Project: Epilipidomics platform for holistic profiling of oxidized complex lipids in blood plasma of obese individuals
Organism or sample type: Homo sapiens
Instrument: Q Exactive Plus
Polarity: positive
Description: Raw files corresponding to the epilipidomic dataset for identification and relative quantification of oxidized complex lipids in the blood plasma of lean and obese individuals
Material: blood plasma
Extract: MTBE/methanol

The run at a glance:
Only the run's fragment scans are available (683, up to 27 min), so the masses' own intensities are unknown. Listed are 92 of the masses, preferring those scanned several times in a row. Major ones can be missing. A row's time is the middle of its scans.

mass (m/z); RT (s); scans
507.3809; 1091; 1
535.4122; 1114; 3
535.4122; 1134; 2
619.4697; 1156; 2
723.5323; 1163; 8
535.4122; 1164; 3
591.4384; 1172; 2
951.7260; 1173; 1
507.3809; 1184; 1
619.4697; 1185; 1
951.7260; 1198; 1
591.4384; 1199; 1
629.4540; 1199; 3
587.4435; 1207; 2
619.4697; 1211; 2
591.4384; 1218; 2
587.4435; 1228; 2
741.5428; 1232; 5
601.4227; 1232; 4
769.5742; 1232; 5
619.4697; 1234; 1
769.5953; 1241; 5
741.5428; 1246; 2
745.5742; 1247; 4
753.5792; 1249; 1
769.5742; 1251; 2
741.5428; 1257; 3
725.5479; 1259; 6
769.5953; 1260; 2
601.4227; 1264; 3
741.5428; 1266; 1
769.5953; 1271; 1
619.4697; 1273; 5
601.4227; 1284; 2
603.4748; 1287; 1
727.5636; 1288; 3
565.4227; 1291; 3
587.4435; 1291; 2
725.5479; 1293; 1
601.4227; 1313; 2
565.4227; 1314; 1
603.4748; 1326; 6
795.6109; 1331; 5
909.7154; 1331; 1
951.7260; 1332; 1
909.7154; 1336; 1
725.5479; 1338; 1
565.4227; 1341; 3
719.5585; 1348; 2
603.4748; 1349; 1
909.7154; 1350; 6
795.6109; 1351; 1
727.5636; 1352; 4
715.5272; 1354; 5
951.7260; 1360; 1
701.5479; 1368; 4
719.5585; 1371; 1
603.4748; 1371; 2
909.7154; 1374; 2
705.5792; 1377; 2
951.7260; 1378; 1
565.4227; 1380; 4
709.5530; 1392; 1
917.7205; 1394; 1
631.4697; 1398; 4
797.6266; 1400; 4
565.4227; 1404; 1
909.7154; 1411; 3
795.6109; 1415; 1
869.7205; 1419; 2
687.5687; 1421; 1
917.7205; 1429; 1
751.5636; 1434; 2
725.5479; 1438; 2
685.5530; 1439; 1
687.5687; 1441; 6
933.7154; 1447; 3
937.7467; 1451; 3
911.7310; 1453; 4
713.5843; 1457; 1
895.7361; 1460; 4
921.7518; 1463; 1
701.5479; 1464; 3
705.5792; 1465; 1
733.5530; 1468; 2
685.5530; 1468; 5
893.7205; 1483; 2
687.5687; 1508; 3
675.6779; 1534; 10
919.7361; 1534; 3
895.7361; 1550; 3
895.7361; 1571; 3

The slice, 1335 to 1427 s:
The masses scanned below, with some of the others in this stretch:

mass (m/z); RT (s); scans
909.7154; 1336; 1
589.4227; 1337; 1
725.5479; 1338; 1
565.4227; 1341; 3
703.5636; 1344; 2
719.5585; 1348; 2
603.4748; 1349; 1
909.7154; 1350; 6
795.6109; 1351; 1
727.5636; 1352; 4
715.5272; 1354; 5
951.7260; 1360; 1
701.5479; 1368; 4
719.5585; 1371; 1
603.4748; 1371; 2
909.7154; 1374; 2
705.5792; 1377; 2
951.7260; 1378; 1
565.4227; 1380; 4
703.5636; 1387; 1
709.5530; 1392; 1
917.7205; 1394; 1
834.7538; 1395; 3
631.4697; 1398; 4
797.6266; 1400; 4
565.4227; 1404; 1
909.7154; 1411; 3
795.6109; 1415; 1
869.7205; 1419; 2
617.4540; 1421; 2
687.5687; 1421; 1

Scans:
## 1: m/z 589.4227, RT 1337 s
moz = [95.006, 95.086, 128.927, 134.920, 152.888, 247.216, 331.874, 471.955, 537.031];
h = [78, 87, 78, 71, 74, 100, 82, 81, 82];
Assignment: Tentative composition C32H62O7P+. A better scan would help confirm this.

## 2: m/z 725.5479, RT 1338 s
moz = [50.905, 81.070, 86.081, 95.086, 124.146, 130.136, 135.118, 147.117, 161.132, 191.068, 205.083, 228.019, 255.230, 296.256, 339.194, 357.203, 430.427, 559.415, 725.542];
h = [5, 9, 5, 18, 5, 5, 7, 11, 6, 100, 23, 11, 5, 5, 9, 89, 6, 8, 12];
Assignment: Small ions: 135.118 C10H15+, 95.086 C7H11+, 81.070 C6H9+.

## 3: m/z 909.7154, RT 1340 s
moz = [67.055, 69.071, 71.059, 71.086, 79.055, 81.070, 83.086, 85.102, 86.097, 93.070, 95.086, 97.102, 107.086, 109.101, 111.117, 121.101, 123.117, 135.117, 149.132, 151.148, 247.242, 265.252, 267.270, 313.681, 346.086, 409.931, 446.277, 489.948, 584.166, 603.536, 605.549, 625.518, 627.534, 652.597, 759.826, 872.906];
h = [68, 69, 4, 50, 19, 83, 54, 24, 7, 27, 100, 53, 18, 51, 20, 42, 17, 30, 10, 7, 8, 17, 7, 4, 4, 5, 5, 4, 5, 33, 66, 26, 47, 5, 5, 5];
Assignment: Tentative composition C55H98NaO8+.
Peaks: 67.055: C5H7+ | 69.071: C5H9+ | 71.086: C5H11+ | 79.055: C6H7+ | 81.070: C6H9+ | 83.086: C6H11+ | 85.102: C6H13+ | 93.070: C7H9+ | 95.086: C7H11+ | 97.102: C7H13+ | 107.086: C8H11+ | 109.101: C8H13+ | 111.117: C8H15+ | 121.101: C9H13+ | 123.117: C9H15+ | 135.117: C10H15+ | 149.132: C11H17+ | 151.148: C11H19+ | 247.242: C18H31+ | 267.270: C18H35O+ | 605.549: C37H74NaO4+ | 625.518: C39H70NaO4+ | 627.534: C39H72NaO4+

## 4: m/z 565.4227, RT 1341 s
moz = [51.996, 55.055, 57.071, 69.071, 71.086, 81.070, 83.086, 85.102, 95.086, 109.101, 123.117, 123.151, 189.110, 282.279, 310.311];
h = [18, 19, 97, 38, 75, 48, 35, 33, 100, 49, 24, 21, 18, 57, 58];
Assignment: Small ions: 109.101 C8H13+, 95.086 C7H11+, 85.102 C6H13+, 83.086 C6H11+, 81.070 C6H9+, 71.086 C5H11+, 69.071 C5H9+.

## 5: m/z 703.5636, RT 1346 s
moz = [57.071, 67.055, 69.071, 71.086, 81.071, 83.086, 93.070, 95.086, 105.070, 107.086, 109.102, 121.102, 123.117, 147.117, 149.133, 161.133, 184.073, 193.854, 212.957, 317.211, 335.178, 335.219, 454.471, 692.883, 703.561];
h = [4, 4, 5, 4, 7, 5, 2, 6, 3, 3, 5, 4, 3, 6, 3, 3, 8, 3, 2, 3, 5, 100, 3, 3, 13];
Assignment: Tentative composition C45H76NaO4+.

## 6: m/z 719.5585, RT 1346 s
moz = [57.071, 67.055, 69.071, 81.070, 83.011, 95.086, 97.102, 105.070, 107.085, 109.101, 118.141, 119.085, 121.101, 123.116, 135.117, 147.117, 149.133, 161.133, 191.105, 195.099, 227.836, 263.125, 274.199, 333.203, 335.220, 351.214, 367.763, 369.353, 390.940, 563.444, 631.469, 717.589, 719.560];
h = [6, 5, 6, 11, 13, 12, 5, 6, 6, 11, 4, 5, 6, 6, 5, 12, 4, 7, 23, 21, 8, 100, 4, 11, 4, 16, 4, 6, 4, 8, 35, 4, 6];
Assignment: Tentative composition C45H76NaO5+.

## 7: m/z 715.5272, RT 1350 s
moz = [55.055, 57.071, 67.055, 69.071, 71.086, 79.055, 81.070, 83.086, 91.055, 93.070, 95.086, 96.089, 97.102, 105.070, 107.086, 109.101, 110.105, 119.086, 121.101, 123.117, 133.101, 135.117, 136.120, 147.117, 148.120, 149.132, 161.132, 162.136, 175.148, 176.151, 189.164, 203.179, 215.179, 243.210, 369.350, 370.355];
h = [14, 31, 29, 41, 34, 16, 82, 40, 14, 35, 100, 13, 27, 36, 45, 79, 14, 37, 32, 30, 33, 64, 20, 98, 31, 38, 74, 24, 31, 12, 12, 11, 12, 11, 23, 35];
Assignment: Small ions: 121.101 C9H13+, 119.086 C9H11+, 109.101 C8H13+, 107.086 C8H11+, 105.070 C8H9+, 97.102 C7H13+, 95.086 C7H11+, 93.070 C7H9+, 91.055 C7H7+, 83.086 C6H11+, 81.070 C6H9+, 79.055 C6H7+, 71.086 C5H11+, 69.071 C5H9+, 67.055 C5H7+.

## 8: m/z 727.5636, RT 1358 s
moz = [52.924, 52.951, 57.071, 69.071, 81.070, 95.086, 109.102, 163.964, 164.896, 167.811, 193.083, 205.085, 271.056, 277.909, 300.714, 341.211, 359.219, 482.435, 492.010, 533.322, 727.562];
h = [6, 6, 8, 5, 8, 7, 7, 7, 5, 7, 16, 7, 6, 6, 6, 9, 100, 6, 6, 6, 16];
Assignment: Small ions: 109.102 C8H13+, 95.086 C7H11+, 81.070 C6H9+.

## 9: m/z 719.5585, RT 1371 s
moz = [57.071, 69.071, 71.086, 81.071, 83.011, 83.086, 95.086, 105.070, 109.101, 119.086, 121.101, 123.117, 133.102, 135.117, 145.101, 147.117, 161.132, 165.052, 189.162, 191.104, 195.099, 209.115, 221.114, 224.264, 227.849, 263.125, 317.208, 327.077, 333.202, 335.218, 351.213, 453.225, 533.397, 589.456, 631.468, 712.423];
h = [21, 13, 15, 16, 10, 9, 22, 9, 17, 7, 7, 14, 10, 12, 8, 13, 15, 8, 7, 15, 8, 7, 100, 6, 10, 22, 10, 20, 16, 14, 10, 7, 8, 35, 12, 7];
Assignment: Small ions: 135.117 C10H15+, 133.102 C10H13+, 123.117 C9H15+, 121.101 C9H13+, 119.086 C9H11+, 109.101 C8H13+, 105.070 C8H9+, 95.086 C7H11+, 81.071 C6H9+, 71.086 C5H11+, 69.071 C5H9+.

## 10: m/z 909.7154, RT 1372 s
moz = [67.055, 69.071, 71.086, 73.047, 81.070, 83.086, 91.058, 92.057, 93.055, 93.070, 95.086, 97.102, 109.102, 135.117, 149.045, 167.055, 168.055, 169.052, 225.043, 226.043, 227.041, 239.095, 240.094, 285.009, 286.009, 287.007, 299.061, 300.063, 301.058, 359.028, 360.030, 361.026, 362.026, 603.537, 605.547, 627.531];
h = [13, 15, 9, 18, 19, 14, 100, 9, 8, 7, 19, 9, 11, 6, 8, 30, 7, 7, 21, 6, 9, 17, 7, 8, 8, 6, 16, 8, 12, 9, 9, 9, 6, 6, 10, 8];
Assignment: Small ions: 149.045 C5H9O5+, 109.102 C8H13+, 97.102 C7H13+, 95.086 C7H11+, 93.070 C7H9+, 93.055 C3H9O3+, 83.086 C6H11+, 81.070 C6H9+, 71.086 C5H11+, 67.055 C5H7+.

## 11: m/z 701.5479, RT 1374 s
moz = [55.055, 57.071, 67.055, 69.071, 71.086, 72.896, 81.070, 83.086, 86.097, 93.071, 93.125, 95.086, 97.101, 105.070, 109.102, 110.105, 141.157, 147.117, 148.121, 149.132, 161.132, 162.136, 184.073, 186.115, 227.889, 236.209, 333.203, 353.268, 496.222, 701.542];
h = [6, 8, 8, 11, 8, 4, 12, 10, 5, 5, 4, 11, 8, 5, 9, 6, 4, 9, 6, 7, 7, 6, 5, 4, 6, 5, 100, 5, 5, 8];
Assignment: Tentative composition C45H74NaO4+.

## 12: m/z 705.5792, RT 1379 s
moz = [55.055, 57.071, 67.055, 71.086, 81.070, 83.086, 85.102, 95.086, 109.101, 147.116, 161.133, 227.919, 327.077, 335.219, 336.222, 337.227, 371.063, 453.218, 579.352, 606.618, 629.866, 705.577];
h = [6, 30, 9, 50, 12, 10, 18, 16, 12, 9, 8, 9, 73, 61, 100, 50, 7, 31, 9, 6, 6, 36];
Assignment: Small ions: 161.133 C12H17+, 109.101 C8H13+, 95.086 C7H11+, 85.102 C6H13+, 83.086 C6H11+, 81.070 C6H9+, 71.086 C5H11+.

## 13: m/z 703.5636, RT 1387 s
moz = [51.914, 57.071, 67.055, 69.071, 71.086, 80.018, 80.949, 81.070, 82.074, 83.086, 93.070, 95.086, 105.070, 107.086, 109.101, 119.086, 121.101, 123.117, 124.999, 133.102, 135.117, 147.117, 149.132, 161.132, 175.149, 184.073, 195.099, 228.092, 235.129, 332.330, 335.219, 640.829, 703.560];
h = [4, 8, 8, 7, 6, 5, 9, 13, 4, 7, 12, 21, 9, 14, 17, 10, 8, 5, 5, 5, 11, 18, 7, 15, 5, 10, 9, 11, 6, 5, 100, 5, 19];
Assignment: Tentative composition C45H76NaO4+. Confidence 0.81. Class: Steroids and steroid derivatives.
Peaks: 57.071: C4H9+ | 67.055: C5H7+ | 69.071: C5H9+ | 71.086: C5H11+ | 81.070: C6H9+ | 83.086: C6H11+ | 93.070: C7H9+ | 95.086: C7H11+ | 105.070: C8H9+ | 107.086: C8H11+ | 109.101: C8H13+ | 119.086: C9H11+ | 121.101: C9H13+ | 123.117: C9H15+ | 133.102: C10H13+ | 135.117: C10H15+ | 147.117: C11H15+ | 149.132: C11H17+ | 161.132: C12H17+ | 175.149: C13H19+ | 195.099: C9H16NaO3+ | 703.560: C45H76NaO4+ (precursor)

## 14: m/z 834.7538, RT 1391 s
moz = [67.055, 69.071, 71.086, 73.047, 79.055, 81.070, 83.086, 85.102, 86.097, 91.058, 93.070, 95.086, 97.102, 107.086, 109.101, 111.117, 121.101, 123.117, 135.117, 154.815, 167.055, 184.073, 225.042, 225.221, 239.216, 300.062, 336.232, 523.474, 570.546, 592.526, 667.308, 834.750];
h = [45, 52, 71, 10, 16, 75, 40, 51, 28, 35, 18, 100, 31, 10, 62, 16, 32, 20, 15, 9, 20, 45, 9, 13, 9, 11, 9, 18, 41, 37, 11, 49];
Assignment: Small ions: 123.117 C9H15+, 111.117 C8H15+, 109.101 C8H13+, 107.086 C8H11+, 97.102 C7H13+, 95.086 C7H11+, 93.070 C7H9+, 86.097 C5H12N+, 85.102 C6H13+, 83.086 C6H11+, 81.070 C6H9+, 79.055 C6H7+, 71.086 C5H11+.

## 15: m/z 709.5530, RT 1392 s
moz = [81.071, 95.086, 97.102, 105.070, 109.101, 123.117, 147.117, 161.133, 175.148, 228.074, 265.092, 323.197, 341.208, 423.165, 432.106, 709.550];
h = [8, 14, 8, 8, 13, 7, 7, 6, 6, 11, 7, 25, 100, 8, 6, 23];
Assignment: Small ions: 147.117 C11H15+, 123.117 C9H15+, 109.101 C8H13+, 105.070 C8H9+, 97.102 C7H13+, 95.086 C7H11+, 81.071 C6H9+.

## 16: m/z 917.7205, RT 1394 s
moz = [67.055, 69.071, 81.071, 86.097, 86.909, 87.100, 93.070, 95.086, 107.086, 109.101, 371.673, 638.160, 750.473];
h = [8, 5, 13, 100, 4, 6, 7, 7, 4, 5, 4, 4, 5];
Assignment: Small ions: 95.086 C7H11+, 93.070 C7H9+, 86.097 C5H12N+, 81.071 C6H9+, 67.055 C5H7+. Possible markers: 86.097 (leucine or isoleucine immonium).

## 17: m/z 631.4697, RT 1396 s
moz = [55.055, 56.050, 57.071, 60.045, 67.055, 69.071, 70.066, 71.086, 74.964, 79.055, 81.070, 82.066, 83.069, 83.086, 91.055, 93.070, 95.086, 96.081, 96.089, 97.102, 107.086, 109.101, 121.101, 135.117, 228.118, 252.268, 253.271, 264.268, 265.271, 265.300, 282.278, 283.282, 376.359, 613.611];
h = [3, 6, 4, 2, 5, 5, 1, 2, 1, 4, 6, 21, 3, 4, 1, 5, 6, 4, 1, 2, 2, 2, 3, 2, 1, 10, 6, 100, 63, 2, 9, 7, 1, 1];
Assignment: Small ions: 95.086 C7H11+, 82.066 C5H8N+, 81.070 C6H9+, 67.055 C5H7+.

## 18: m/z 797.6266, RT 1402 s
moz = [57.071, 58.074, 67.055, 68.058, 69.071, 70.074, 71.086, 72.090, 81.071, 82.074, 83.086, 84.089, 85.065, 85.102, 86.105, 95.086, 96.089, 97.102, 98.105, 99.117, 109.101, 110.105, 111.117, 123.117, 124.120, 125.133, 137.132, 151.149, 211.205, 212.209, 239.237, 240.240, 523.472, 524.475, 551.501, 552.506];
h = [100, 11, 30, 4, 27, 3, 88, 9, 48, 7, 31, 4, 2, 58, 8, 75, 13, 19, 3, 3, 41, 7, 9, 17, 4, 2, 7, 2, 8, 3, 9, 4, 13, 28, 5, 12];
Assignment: Small ions: 123.117 C9H15+, 111.117 C8H15+, 109.101 C8H13+, 97.102 C7H13+, 95.086 C7H11+, 85.102 C6H13+, 83.086 C6H11+, 81.071 C6H9+, 71.086 C5H11+, 69.071 C5H9+.

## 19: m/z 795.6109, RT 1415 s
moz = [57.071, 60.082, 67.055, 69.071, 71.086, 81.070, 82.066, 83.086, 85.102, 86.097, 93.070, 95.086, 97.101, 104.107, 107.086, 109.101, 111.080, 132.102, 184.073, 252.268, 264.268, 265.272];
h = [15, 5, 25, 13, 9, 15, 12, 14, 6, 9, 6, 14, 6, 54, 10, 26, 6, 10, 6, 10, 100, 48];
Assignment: Small ions: 109.101 C8H13+, 107.086 C8H11+, 104.107 C5H14NO+, 97.101 C7H13+, 95.086 C7H11+, 93.070 C7H9+, 86.097 C5H12N+, 85.102 C6H13+, 83.086 C6H11+, 82.066 C5H8N+, 81.070 C6H9+, 71.086 C5H11+, 69.071 C5H9+. Possible markers: 104.107 (choline).

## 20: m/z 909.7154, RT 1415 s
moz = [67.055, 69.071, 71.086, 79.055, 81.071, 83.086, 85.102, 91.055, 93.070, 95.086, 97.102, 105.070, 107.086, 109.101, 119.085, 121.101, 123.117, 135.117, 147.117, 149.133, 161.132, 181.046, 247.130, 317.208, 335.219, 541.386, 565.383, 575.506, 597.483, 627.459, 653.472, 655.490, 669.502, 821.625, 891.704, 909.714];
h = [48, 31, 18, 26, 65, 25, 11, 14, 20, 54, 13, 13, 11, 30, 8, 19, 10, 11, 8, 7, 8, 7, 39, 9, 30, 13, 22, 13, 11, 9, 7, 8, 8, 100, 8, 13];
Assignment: Tentative composition C55H98NaO8+. Confidence 0.80.
Peaks: 67.055: C5H7+ | 69.071: C5H9+ | 71.086: C5H11+ | 79.055: C6H7+ | 81.071: C6H9+ | 83.086: C6H11+ | 85.102: C6H13+ | 91.055: C7H7+ | 93.070: C7H9+ | 95.086: C7H11+ | 97.102: C7H13+ | 105.070: C8H9+ | 107.086: C8H11+ | 109.101: C8H13+ | 119.085: C9H11+ | 121.101: C9H13+ | 123.117: C9H15+ | 135.117: C10H15+ | 147.117: C11H15+ | 149.133: C11H17+ | 575.506: C37H67O4+ | 909.714: C55H98NaO8+ (precursor)

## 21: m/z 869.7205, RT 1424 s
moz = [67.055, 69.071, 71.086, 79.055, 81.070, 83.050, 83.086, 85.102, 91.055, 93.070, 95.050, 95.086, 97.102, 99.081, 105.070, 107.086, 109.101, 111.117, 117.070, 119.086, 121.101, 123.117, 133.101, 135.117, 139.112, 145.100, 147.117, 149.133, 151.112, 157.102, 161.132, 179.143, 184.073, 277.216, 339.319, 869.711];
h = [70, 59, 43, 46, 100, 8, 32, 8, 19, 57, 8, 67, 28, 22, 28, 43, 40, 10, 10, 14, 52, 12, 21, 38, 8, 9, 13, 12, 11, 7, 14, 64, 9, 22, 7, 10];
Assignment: Small ions: 157.102 C12H13+, 149.133 C11H17+, 139.112 C9H15O+, 133.101 C10H13+, 123.117 C9H15+, 121.101 C9H13+, 119.086 C9H11+, 117.070 C9H9+, 111.117 C8H15+, 109.101 C8H13+, 107.086 C8H11+, 105.070 C8H9+, 99.081 C6H11O+, 97.102 C7H13+, 95.086 C7H11+, 95.050 C6H7O+, 93.070 C7H9+, 91.055 C7H7+, 85.102 C6H13+, 83.086 C6H11+, 83.050 C5H7O+, 81.070 C6H9+, 79.055 C6H7+, 71.086 C5H11+, 69.071 C5H9+, 67.055 C5H7+. Possible markers: 91.055 (benzyl or tropylium).

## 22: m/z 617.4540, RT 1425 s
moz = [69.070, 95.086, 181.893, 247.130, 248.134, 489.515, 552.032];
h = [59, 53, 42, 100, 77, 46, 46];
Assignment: Tentative composition C34H66O7P+. Much of the strong signal is not assigned to this ion.

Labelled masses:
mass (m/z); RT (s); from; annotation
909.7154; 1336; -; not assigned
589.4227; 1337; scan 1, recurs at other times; tentatively C32H62O7P+ (perhaps background, or a peak's tail)
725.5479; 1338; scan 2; not assigned
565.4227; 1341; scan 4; not assigned
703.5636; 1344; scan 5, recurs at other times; tentatively C45H76NaO4+ (perhaps background, or a peak's tail)
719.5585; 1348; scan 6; tentatively C45H76NaO5+
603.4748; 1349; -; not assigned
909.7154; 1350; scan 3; tentatively C55H98NaO8+
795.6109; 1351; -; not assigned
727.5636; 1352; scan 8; not assigned
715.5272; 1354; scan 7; not assigned
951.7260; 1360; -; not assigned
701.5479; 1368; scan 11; tentatively C45H74NaO4+
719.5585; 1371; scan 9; not assigned
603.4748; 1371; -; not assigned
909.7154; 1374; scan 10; not assigned
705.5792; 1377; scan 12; not assigned
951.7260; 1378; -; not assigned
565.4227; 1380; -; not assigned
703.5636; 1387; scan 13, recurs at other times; tentatively C45H76NaO4+ (perhaps background, or a peak's tail)
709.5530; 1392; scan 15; not assigned
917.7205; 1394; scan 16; not assigned
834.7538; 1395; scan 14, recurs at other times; not assigned (perhaps background, or a peak's tail)
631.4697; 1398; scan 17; not assigned
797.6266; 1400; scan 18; not assigned
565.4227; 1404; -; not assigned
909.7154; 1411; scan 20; tentatively C55H98NaO8+
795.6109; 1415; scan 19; not assigned
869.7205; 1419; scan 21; not assigned
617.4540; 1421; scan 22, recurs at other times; tentatively C34H66O7P+ (the spectrum may be mixed) (perhaps background, or a peak's tail)
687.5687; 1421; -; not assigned